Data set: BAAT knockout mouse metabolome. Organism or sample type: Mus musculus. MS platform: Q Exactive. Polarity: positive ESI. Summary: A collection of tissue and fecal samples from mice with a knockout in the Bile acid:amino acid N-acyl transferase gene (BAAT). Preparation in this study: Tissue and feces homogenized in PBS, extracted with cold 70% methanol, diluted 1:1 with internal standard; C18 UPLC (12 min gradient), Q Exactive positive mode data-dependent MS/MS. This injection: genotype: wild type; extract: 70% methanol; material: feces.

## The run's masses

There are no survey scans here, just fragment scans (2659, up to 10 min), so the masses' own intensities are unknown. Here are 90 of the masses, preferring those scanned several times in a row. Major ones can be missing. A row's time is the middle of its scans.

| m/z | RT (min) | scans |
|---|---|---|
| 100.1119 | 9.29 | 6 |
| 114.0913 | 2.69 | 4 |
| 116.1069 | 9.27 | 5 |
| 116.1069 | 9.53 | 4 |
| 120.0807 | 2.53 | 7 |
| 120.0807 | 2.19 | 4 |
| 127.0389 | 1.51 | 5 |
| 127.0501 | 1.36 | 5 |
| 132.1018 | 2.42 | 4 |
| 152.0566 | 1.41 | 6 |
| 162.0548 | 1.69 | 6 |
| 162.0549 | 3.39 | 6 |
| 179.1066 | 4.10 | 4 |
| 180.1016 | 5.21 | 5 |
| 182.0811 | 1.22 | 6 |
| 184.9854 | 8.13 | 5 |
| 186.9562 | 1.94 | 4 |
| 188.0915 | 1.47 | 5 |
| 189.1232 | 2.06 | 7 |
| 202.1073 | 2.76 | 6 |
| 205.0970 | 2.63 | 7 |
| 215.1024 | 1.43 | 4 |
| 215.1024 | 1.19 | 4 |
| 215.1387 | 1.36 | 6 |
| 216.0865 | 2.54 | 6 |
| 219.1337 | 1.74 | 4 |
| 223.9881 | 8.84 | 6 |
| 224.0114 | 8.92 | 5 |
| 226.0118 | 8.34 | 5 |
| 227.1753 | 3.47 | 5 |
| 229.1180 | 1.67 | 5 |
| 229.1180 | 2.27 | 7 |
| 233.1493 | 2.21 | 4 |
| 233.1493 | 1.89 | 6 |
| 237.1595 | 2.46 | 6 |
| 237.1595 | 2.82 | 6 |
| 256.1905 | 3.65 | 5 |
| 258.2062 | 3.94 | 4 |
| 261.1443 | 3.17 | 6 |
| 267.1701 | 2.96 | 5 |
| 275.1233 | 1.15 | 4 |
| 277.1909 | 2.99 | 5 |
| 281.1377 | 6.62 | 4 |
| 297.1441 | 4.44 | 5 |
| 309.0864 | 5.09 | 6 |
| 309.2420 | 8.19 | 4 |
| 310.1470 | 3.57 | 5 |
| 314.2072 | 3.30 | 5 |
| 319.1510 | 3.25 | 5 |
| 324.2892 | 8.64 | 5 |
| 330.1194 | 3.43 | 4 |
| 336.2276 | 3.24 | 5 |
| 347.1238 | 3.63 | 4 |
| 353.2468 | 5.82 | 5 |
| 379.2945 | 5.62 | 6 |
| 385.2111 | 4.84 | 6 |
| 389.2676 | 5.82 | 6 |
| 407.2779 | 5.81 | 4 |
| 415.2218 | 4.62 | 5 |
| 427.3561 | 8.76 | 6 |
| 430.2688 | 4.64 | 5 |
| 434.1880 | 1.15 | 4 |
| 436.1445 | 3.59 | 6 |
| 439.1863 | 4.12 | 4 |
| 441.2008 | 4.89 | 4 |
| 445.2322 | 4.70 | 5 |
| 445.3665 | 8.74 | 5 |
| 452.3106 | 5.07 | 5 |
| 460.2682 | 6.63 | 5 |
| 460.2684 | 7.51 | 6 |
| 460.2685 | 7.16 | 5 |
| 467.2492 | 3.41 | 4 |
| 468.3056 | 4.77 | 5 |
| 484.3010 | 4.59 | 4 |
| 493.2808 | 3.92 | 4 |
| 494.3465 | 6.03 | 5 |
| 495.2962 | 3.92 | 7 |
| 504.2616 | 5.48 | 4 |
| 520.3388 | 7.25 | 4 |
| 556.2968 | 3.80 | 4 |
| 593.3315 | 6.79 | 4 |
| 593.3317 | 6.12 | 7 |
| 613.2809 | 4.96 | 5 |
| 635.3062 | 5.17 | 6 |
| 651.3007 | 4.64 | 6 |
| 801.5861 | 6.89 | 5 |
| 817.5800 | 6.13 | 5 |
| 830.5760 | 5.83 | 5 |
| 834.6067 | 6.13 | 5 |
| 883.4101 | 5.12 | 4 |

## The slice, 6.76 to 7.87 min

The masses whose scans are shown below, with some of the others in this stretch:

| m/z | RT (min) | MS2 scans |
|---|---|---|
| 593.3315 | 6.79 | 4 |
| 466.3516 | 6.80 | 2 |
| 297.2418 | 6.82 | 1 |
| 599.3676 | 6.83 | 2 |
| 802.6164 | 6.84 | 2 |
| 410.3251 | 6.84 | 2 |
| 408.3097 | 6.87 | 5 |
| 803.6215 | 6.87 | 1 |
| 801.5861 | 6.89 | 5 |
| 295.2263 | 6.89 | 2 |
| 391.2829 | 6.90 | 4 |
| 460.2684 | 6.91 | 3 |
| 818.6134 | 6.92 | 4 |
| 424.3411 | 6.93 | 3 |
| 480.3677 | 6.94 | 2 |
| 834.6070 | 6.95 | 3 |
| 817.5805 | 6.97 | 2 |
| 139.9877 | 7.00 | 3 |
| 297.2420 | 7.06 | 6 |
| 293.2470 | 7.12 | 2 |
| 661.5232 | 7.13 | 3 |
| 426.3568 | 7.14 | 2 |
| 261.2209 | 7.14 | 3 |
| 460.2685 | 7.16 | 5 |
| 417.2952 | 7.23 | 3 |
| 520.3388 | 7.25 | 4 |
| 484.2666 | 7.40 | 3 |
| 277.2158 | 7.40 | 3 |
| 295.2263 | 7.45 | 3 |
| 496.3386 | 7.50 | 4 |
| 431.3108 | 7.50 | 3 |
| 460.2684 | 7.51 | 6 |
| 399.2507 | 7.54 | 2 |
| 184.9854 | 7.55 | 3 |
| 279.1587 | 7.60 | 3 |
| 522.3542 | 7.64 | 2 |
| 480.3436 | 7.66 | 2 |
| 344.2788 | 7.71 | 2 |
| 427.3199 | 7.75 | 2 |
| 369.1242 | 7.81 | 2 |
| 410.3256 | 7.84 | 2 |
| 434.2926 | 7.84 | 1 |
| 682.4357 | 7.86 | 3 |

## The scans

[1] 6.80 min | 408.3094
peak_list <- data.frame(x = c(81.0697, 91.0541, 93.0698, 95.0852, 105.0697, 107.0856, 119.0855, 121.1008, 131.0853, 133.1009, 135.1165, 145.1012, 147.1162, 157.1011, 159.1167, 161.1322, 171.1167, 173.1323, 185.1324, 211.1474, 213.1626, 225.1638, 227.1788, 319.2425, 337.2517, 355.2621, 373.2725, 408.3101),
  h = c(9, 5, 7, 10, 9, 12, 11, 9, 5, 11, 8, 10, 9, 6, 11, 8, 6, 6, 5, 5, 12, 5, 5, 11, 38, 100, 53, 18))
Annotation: [M+NH4]+ of C24H38O4; a weak lead is 7alpha-hydroxy-3-oxo-5beta-cholan-24-oate, CC(CCC(=O)O)C1CCC2C3C(O)CC4CC(=O)CCC4(C)C3CCC12C or something close to it. Likely class: Steroids and steroid derivatives.
Annotated peaks: 81.0697 C6H9+; 91.0541 C7H7+; 93.0698 C7H9+; 95.0852 C7H11+; 105.0697 C8H9+; 107.0856 C8H11+; 119.0855 C9H11+; 121.1008 C9H13+; 131.0853 C10H11+; 133.1009 C10H13+; 135.1165 C10H15+; 145.1012 C11H13+; 147.1162 C11H15+; 157.1011 C12H13+; 159.1167 C12H15+; 161.1322 C12H17+; 171.1167 C13H15+; 173.1323 C13H17+; 185.1324 C14H17+; 211.1474 C16H19+; 213.1626 C16H21+; 319.2425 C24H31+; 337.2517 C24H33O+; 355.2621 C24H35O2+ loss of 2 H2O + NH3; 373.2725 C24H37O3+ loss of H2O + NH3; 408.3101 precursor

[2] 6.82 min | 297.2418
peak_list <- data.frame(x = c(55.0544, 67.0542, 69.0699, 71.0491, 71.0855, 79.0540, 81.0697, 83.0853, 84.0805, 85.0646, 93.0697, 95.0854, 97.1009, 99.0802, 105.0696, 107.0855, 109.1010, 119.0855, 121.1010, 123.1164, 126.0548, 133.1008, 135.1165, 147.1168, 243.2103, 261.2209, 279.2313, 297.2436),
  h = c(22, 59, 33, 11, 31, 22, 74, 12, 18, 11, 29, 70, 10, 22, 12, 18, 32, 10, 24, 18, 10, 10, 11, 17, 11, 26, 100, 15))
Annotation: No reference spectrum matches. Formula: undetermined. Precursor loses H2O to 279.2313, 2 H2O to 261.2209, 3 H2O to 243.2103. Low-mass fragments fit 135.1165 C10H15+, 123.1164 C9H15+, 121.1010 C9H13+, 109.1010 C8H13+, 107.0855 C8H11+, 99.0802 C6H11O+, 97.1009 C7H13+, 95.0854 C7H11+, 93.0697 C7H9+, 85.0646 C5H9O+, 84.0805 C5H10N+, 83.0853 C6H11+, 81.0697 C6H9+, 79.0540 C6H7+, 71.0855 C5H11+, 71.0491 C4H7O+, 69.0699 C5H9+, 67.0542 C5H7+, 55.0544 C4H7+.

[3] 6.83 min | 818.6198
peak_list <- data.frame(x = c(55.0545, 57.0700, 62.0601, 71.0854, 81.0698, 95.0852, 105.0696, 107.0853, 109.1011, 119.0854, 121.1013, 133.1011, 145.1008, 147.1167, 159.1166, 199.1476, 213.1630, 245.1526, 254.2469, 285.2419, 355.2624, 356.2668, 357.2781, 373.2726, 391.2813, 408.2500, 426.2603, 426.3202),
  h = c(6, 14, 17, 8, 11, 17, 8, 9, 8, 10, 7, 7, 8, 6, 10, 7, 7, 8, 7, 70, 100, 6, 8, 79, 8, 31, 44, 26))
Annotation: Ion formula probably C41H88NO14+. This spectrum alone may not be enough to confirm it.
Annotated peaks: 55.0545 C4H7+; 57.0700 C4H9+; 71.0854 C5H11+; 81.0698 C6H9+; 95.0852 C7H11+; 105.0696 C8H9+; 107.0853 C8H11+; 109.1011 C8H13+; 119.0854 C9H11+; 121.1013 C9H13+; 133.1011 C10H13+; 145.1008 C11H13+; 147.1167 C11H15+; 159.1166 C12H15+; 199.1476 C15H19+; 213.1630 C16H21+; 245.1526 C16H21O2+; 254.2469 C16H32NO+; 285.2419 C17H33O3+; 355.2624 C24H35O2+; 357.2781 C24H37O2+; 373.2726 C24H37O3+; 408.2500 C23H36O6+•; 426.2603 C23H38O7+•; 426.3202 C24H44NO5+

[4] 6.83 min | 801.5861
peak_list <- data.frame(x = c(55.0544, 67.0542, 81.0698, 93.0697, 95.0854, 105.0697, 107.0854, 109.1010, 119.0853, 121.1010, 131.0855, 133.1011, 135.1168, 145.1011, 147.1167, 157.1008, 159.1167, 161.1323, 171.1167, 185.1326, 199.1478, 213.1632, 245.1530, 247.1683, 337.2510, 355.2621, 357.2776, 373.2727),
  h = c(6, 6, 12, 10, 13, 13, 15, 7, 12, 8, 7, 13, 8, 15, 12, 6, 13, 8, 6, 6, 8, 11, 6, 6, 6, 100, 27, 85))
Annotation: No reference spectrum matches. Formula: undetermined. Low-mass fragments fit 171.1167 C13H15+, 161.1323 C12H17+, 159.1167 C12H15+, 157.1008 C12H13+, 147.1167 C11H15+, 145.1011 C11H13+, 135.1168 C10H15+, 133.1011 C10H13+, 131.0855 C10H11+, 121.1010 C9H13+, 119.0853 C9H11+, 109.1010 C8H13+, 107.0854 C8H11+, 105.0697 C8H9+, 95.0854 C7H11+, 93.0697 C7H9+, 81.0698 C6H9+, 67.0542 C5H7+, 55.0544 C4H7+.

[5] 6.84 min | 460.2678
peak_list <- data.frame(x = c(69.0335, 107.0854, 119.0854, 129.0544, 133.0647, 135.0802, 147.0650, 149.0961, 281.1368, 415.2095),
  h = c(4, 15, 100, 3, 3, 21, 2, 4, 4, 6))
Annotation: Ion formula probably C26H38NO6+. A better scan would help confirm this.
Annotated peaks: 69.0335 C4H5O+; 107.0854 C8H11+; 119.0854 C9H11+; 135.0802 C9H11O+; 149.0961 C10H13O+; 415.2095 C24H31O6+ loss of C2H7N

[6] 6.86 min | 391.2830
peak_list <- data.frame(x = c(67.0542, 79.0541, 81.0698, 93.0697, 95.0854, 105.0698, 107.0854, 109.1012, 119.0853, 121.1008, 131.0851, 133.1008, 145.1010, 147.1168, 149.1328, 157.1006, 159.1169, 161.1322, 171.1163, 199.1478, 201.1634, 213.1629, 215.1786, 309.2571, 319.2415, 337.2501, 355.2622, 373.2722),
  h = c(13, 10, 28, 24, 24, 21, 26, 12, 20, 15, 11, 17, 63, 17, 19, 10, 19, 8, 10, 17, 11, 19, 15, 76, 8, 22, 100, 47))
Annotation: Ion C24H39O4+, likely [M+H]+ of C24H38O4; structure open. Likely class: Steroids and steroid derivatives.
Annotated peaks: 67.0542 C5H7+; 79.0541 C6H7+; 81.0698 C6H9+; 93.0697 C7H9+; 95.0854 C7H11+; 105.0698 C8H9+; 107.0854 C8H11+; 109.1012 C8H13+; 119.0853 C9H11+; 121.1008 C9H13+; 131.0851 C10H11+; 133.1008 C10H13+; 145.1010 C11H13+; 147.1168 C11H15+; 149.1328 C11H17+; 157.1006 C12H13+; 159.1169 C12H15+; 161.1322 C12H17+; 171.1163 C13H15+; 199.1478 C15H19+ loss of C9H20O4; 201.1634 C15H21+ loss of C9H18O4; 213.1629 C16H21+ loss of C8H18O4; 215.1786 C16H23+ loss of C8H16O4; 309.2571 C23H33+; 319.2415 C24H31+; 355.2622 C24H35O2+ loss of 2 H2O; 373.2722 C24H37O3+ loss of H2O

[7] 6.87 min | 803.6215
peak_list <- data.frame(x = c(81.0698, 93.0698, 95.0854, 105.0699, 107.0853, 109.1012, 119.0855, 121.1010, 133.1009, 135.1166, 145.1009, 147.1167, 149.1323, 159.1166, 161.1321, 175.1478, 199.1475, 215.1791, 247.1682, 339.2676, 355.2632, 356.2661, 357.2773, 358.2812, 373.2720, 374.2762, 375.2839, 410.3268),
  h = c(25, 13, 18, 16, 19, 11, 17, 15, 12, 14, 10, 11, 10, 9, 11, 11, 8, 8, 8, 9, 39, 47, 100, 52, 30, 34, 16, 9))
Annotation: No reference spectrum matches. Formula: undetermined. Low-mass fragments fit 161.1321 C12H17+, 159.1166 C12H15+, 149.1323 C11H17+, 147.1167 C11H15+, 145.1009 C11H13+, 135.1166 C10H15+, 133.1009 C10H13+, 121.1010 C9H13+, 119.0855 C9H11+, 109.1012 C8H13+, 107.0853 C8H11+, 105.0699 C8H9+, 95.0854 C7H11+, 93.0698 C7H9+, 81.0698 C6H9+.

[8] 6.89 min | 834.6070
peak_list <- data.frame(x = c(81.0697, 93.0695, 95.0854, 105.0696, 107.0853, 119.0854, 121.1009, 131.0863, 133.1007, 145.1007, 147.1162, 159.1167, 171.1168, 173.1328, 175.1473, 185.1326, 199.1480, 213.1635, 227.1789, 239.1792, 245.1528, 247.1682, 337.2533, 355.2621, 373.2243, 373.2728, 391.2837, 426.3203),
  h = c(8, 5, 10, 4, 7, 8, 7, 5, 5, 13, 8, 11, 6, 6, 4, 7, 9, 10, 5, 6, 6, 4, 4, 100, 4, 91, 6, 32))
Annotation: Tentatively cholic acid, CC(CCC(=O)O)C1CCC2C3C(O)CC4CC(O)CCC4(C)C3CC(O)C12C (C24H40O5, [2M+NH4]+). Likely class: Steroids and steroid derivatives. This ion alone may not settle the call.
Annotated peaks: 81.0697 C6H9+; 93.0695 C7H9+; 95.0854 C7H11+; 105.0696 C8H9+; 107.0853 C8H11+; 119.0854 C9H11+; 121.1009 C9H13+; 133.1007 C10H13+; 145.1007 C11H13+; 147.1162 C11H15+; 159.1167 C12H15+; 171.1168 C13H15+; 173.1328 C13H17+; 175.1473 C13H19+; 185.1326 C14H17+; 199.1480 C15H19+; 213.1635 C16H21+; 227.1789 C17H23+; 239.1792 C18H23+; 245.1528 C16H21O2+; 247.1682 C16H23O2+; 337.2533 C24H33O+; 355.2621 C24H35O2+; 373.2728 C24H37O3+; 391.2837 C24H39O4+; 426.3203 C24H44NO5+

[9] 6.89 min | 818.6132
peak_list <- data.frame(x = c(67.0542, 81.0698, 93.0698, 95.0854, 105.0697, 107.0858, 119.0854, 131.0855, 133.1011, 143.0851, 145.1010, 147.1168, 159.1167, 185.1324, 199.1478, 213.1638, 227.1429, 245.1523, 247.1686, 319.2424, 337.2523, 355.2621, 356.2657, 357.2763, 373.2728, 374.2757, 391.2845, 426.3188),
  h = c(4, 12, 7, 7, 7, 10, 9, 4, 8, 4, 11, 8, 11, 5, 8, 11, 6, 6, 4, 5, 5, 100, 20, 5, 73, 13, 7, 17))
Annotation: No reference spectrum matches. Formula: undetermined. Low-mass fragments fit 159.1167 C12H15+, 147.1168 C11H15+, 145.1010 C11H13+, 133.1011 C10H13+, 119.0854 C9H11+, 107.0858 C8H11+, 105.0697 C8H9+, 95.0854 C7H11+, 93.0698 C7H9+, 81.0698 C6H9+.

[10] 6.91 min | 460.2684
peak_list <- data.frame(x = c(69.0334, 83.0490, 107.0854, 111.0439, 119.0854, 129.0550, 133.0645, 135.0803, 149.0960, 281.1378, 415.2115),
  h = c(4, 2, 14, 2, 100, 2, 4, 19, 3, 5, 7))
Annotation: Ion C26H38NO6+, likely [M+NH4]+ of C26H34O6; structure open. A better scan would help confirm this.
Annotated peaks: 69.0334 C4H5O+; 107.0854 C8H11+; 119.0854 C9H11+; 135.0803 C9H11O+; 281.1378 C15H21O5+ loss of C11H17NO; 415.2115 C24H31O6+ loss of C2H7N

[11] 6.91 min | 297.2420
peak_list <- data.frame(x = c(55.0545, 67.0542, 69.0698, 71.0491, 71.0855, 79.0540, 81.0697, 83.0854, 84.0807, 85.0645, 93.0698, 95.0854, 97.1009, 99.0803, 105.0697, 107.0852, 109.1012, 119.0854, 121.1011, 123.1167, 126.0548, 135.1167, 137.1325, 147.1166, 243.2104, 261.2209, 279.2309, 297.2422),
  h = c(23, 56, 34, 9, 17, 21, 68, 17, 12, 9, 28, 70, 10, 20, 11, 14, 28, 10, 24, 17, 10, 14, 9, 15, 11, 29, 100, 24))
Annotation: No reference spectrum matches. Formula: undetermined. Precursor loses H2O to 279.2309, 2 H2O to 261.2209, 3 H2O to 243.2104. Low-mass fragments fit 137.1325 C10H17+, 135.1167 C10H15+, 123.1167 C9H15+, 121.1011 C9H13+, 109.1012 C8H13+, 107.0852 C8H11+, 99.0803 C6H11O+, 97.1009 C7H13+, 95.0854 C7H11+, 93.0698 C7H9+, 85.0645 C5H9O+, 84.0807 C5H10N+, 83.0854 C6H11+, 81.0697 C6H9+, 79.0540 C6H7+, 71.0855 C5H11+, 71.0491 C4H7O+, 69.0698 C5H9+, 67.0542 C5H7+, 55.0545 C4H7+.

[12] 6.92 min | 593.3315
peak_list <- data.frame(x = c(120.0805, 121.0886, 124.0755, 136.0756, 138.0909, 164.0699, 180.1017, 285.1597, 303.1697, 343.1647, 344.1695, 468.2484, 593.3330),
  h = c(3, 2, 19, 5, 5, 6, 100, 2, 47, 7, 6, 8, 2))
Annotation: Likely Urobilinogen, CCC1=C(C)C(Cc2[nH]c(Cc3[nH]c(CC4NC(=O)C(C)=C4CC)c(C)c3CCC(=O)O)c(CCC(=O)O)c2C)NC1=O (C33H44N4O6, [M+H]+). Likely class: Tetrapyrroles and derivatives.
Annotated peaks: 124.0755 C7H10NO+; 136.0756 C8H10NO+; 138.0909 C8H12NO+; 164.0699 C9H10NO2+; 180.1017 C10H14NO2+; 303.1697 C17H23N2O3+; 343.1647 C19H23N2O4+; 468.2484 C26H34N3O5+ loss of C7H11NO; 593.3330 precursor
Ranked candidates for C33H44N4O6 [M+H]+: Urobilinogen, CCC1=C(C)C(Cc2[nH]c(Cc3[nH]c(CC4NC(=O)C(C)=C4CC)c(C)c3CCC(=O)O)c(CCC(=O)O)c2C)NC1=O: 0.71; CCC1=C(C)C(Cc2[nH]c(Cc3[nH]c(CC4NC(=O)C(CC)=C4C)c(C)c3CCC(=O)O)c(CCC(=O)O)c2C)NC1=O: 0.06; not listed: 0.23

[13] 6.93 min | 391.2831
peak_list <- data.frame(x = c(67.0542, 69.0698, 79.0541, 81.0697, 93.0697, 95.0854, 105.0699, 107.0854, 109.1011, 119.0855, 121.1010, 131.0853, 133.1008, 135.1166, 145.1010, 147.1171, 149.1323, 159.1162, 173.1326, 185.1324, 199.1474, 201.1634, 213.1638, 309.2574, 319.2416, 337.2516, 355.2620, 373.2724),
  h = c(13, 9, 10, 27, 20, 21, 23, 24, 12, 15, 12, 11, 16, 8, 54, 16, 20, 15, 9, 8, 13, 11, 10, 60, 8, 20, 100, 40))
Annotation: Ion C24H39O4+, likely [M+H]+ of C24H38O4; structure open. Likely class: Steroids and steroid derivatives.
Annotated peaks: 67.0542 C5H7+; 69.0698 C5H9+; 79.0541 C6H7+; 81.0697 C6H9+; 93.0697 C7H9+; 95.0854 C7H11+; 105.0699 C8H9+; 107.0854 C8H11+; 109.1011 C8H13+; 119.0855 C9H11+; 121.1010 C9H13+; 131.0853 C10H11+; 133.1008 C10H13+; 135.1166 C10H15+; 145.1010 C11H13+; 147.1171 C11H15+; 149.1323 C11H17+; 159.1162 C12H15+; 173.1326 C13H17+; 185.1324 C14H17+; 199.1474 C15H19+ loss of C9H20O4; 201.1634 C15H21+ loss of C9H18O4; 213.1638 C16H21+ loss of C8H18O4; 309.2574 C23H33+; 319.2416 C24H31+; 337.2516 C24H33O+ loss of 3 H2O; 355.2620 C24H35O2+ loss of 2 H2O; 373.2724 C24H37O3+ loss of H2O

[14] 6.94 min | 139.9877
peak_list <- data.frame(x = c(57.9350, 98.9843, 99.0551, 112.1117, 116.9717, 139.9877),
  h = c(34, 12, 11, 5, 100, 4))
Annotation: Reads as inorganic or metal-containing ion.

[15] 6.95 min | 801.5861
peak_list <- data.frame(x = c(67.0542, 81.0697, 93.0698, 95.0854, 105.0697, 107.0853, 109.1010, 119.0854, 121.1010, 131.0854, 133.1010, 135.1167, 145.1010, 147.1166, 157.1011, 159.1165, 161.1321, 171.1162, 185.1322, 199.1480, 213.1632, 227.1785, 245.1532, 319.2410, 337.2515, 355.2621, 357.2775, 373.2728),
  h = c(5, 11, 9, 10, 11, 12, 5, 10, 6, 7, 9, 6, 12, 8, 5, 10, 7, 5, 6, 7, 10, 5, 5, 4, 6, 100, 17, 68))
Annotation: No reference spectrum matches. Formula: undetermined. Low-mass fragments fit 161.1321 C12H17+, 159.1165 C12H15+, 157.1011 C12H13+, 147.1166 C11H15+, 145.1010 C11H13+, 135.1167 C10H15+, 133.1010 C10H13+, 131.0854 C10H11+, 121.1010 C9H13+, 119.0854 C9H11+, 109.1010 C8H13+, 107.0853 C8H11+, 105.0697 C8H9+, 95.0854 C7H11+, 93.0698 C7H9+, 81.0697 C6H9+.

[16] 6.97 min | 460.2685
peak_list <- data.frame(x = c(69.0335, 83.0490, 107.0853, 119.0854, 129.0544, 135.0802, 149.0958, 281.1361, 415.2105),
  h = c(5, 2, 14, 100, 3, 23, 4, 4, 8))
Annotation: Ion formula probably C26H38NO6+. A better scan would help confirm this.
Annotated peaks: 69.0335 C4H5O+; 107.0853 C8H11+; 119.0854 C9H11+; 135.0802 C9H11O+; 415.2105 C24H31O6+ loss of C2H7N

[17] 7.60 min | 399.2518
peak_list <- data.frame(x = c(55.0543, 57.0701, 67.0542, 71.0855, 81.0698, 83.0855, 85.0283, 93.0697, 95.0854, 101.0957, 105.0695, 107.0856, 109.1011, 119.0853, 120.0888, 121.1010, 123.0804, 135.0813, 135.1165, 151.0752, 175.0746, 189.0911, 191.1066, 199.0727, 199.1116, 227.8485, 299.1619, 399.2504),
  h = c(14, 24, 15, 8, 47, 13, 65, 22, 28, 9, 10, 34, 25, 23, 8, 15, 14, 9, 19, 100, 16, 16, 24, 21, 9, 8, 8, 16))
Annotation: Level 4: C25H35O4+.
Annotated peaks: 55.0543 C4H7+; 57.0701 C4H9+; 67.0542 C5H7+; 71.0855 C5H11+; 81.0698 C6H9+; 83.0855 C6H11+; 85.0283 C4H5O2+; 93.0697 C7H9+; 95.0854 C7H11+; 101.0957 C6H13O+; 105.0695 C8H9+; 107.0856 C8H11+; 109.1011 C8H13+; 119.0853 C9H11+; 121.1010 C9H13+; 123.0804 C8H11O+; 135.0813 C9H11O+; 135.1165 C10H15+; 151.0752 C9H11O2+; 175.0746 C11H11O2+; 189.0911 C12H13O2+; 191.1066 C12H15O2+; 199.1116 C14H15O+; 399.2504 precursor

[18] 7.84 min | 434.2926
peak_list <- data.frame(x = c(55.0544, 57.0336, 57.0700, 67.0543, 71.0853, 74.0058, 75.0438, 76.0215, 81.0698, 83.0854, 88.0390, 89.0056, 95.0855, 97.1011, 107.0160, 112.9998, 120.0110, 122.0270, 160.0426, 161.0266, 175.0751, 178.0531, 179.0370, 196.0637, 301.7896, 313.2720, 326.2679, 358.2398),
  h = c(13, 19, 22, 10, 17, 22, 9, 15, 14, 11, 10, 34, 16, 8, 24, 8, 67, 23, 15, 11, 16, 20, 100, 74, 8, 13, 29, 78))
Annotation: Ion C22H44NO5S+, likely [M+H]+ of C22H43NO5S; structure open. Likely class: Carboxylic acids and derivatives.
Annotated peaks: 55.0544 C4H7+; 57.0336 C3H5O+; 57.0700 C4H9+; 67.0543 C5H7+; 71.0853 C5H11+; 74.0058 C2H4NS+; 75.0438 C3H7O2+; 76.0215 C2H6NS+; 81.0698 C6H9+; 83.0854 C6H11+; 88.0390 C3H6NO2+; 89.0056 C3H5OS+; 95.0855 C7H11+; 97.1011 C7H13+; 107.0160 C3H7O2S+; 120.0110 C3H6NO2S+; 122.0270 C3H8NO2S+; 160.0426 C6H10NO2S+; 161.0266 C6H9O3S+; 175.0751 C11H11O2+; 178.0531 C6H12NO3S+; 179.0370 C6H11O4S+; 196.0637 C6H14NO4S+; 326.2679 C19H36NO3+ loss of C3H8O2S; 358.2398 C19H36NO3S+ loss of C3H8O2
Ranked candidates for C22H43NO5S [M+H]+: CCCCCCCCCCCCCCCC(=O)NC(CSCC(O)CO)C(=O)O: 0.50; CCCCCCCCCCCCCCCC(=O)NC(CSC(CO)CO)C(=O)O: 0.09; not listed: 0.41

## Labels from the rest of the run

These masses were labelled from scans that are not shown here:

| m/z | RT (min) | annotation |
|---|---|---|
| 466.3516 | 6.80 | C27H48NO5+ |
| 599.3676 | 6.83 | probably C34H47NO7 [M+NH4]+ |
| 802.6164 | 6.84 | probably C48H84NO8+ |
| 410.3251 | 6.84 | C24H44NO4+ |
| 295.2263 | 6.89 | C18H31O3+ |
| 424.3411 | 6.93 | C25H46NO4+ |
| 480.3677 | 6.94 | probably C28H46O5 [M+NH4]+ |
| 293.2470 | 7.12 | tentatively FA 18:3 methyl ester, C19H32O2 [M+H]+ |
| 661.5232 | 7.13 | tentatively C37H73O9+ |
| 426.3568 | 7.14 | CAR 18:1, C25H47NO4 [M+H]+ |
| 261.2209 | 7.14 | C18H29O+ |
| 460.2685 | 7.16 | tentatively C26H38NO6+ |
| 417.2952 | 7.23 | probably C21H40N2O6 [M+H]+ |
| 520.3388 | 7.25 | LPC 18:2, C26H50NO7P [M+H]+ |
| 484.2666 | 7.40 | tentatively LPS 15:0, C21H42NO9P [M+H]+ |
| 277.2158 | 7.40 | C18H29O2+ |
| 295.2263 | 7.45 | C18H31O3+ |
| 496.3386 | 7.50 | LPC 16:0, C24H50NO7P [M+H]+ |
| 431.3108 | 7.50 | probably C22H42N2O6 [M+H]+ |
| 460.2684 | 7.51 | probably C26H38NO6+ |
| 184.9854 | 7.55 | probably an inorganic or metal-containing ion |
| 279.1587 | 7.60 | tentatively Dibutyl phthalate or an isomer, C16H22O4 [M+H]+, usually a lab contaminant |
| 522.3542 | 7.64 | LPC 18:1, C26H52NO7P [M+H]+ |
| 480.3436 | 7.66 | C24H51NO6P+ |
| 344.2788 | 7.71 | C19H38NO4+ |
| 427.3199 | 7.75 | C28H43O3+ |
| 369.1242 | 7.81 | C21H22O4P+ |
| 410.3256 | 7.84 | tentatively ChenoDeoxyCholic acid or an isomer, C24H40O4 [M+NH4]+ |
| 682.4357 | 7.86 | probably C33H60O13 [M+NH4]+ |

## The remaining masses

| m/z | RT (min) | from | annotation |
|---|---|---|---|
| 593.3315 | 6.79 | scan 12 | likely Urobilinogen, C33H44N4O6 [M+H]+ |
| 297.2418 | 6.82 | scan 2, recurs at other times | no label (perhaps background, or a peak's tail) |
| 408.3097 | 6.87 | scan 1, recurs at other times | tentatively 7alpha-hydroxy-3-oxo-5beta-cholan-24-oate or an isomer, C24H38O4 [M+NH4]+ (perhaps background, or a peak's tail) |
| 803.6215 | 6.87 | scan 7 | no label |
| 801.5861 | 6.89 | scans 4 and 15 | no label |
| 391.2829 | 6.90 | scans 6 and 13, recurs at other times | probably C24H38O4 [M+H]+ (perhaps background, or a peak's tail) |
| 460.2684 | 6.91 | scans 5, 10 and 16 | probably C26H34O6 [M+NH4]+ |
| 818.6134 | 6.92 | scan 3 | tentatively C41H88NO14+ |
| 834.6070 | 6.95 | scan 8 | tentatively cholic acid, C24H40O5 [2M+NH4]+ |
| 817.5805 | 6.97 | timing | probably [2M+H]+ of the molecule that gives 834.6070 (tentatively cholic acid) |
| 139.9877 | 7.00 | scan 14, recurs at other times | probably an inorganic or metal-containing ion (perhaps background, or a peak's tail) |
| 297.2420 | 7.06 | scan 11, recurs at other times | no label (perhaps background, or a peak's tail) |
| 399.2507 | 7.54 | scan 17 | C25H35O4+ |
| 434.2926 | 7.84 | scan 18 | probably C22H43NO5S [M+H]+ |

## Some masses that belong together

- At 6.95 min, 2 masses probably come from one molecule, tentatively cholic acid (C24H40O5): 834.6070 [2M+NH4]+ and 817.5805 [2M+H]+.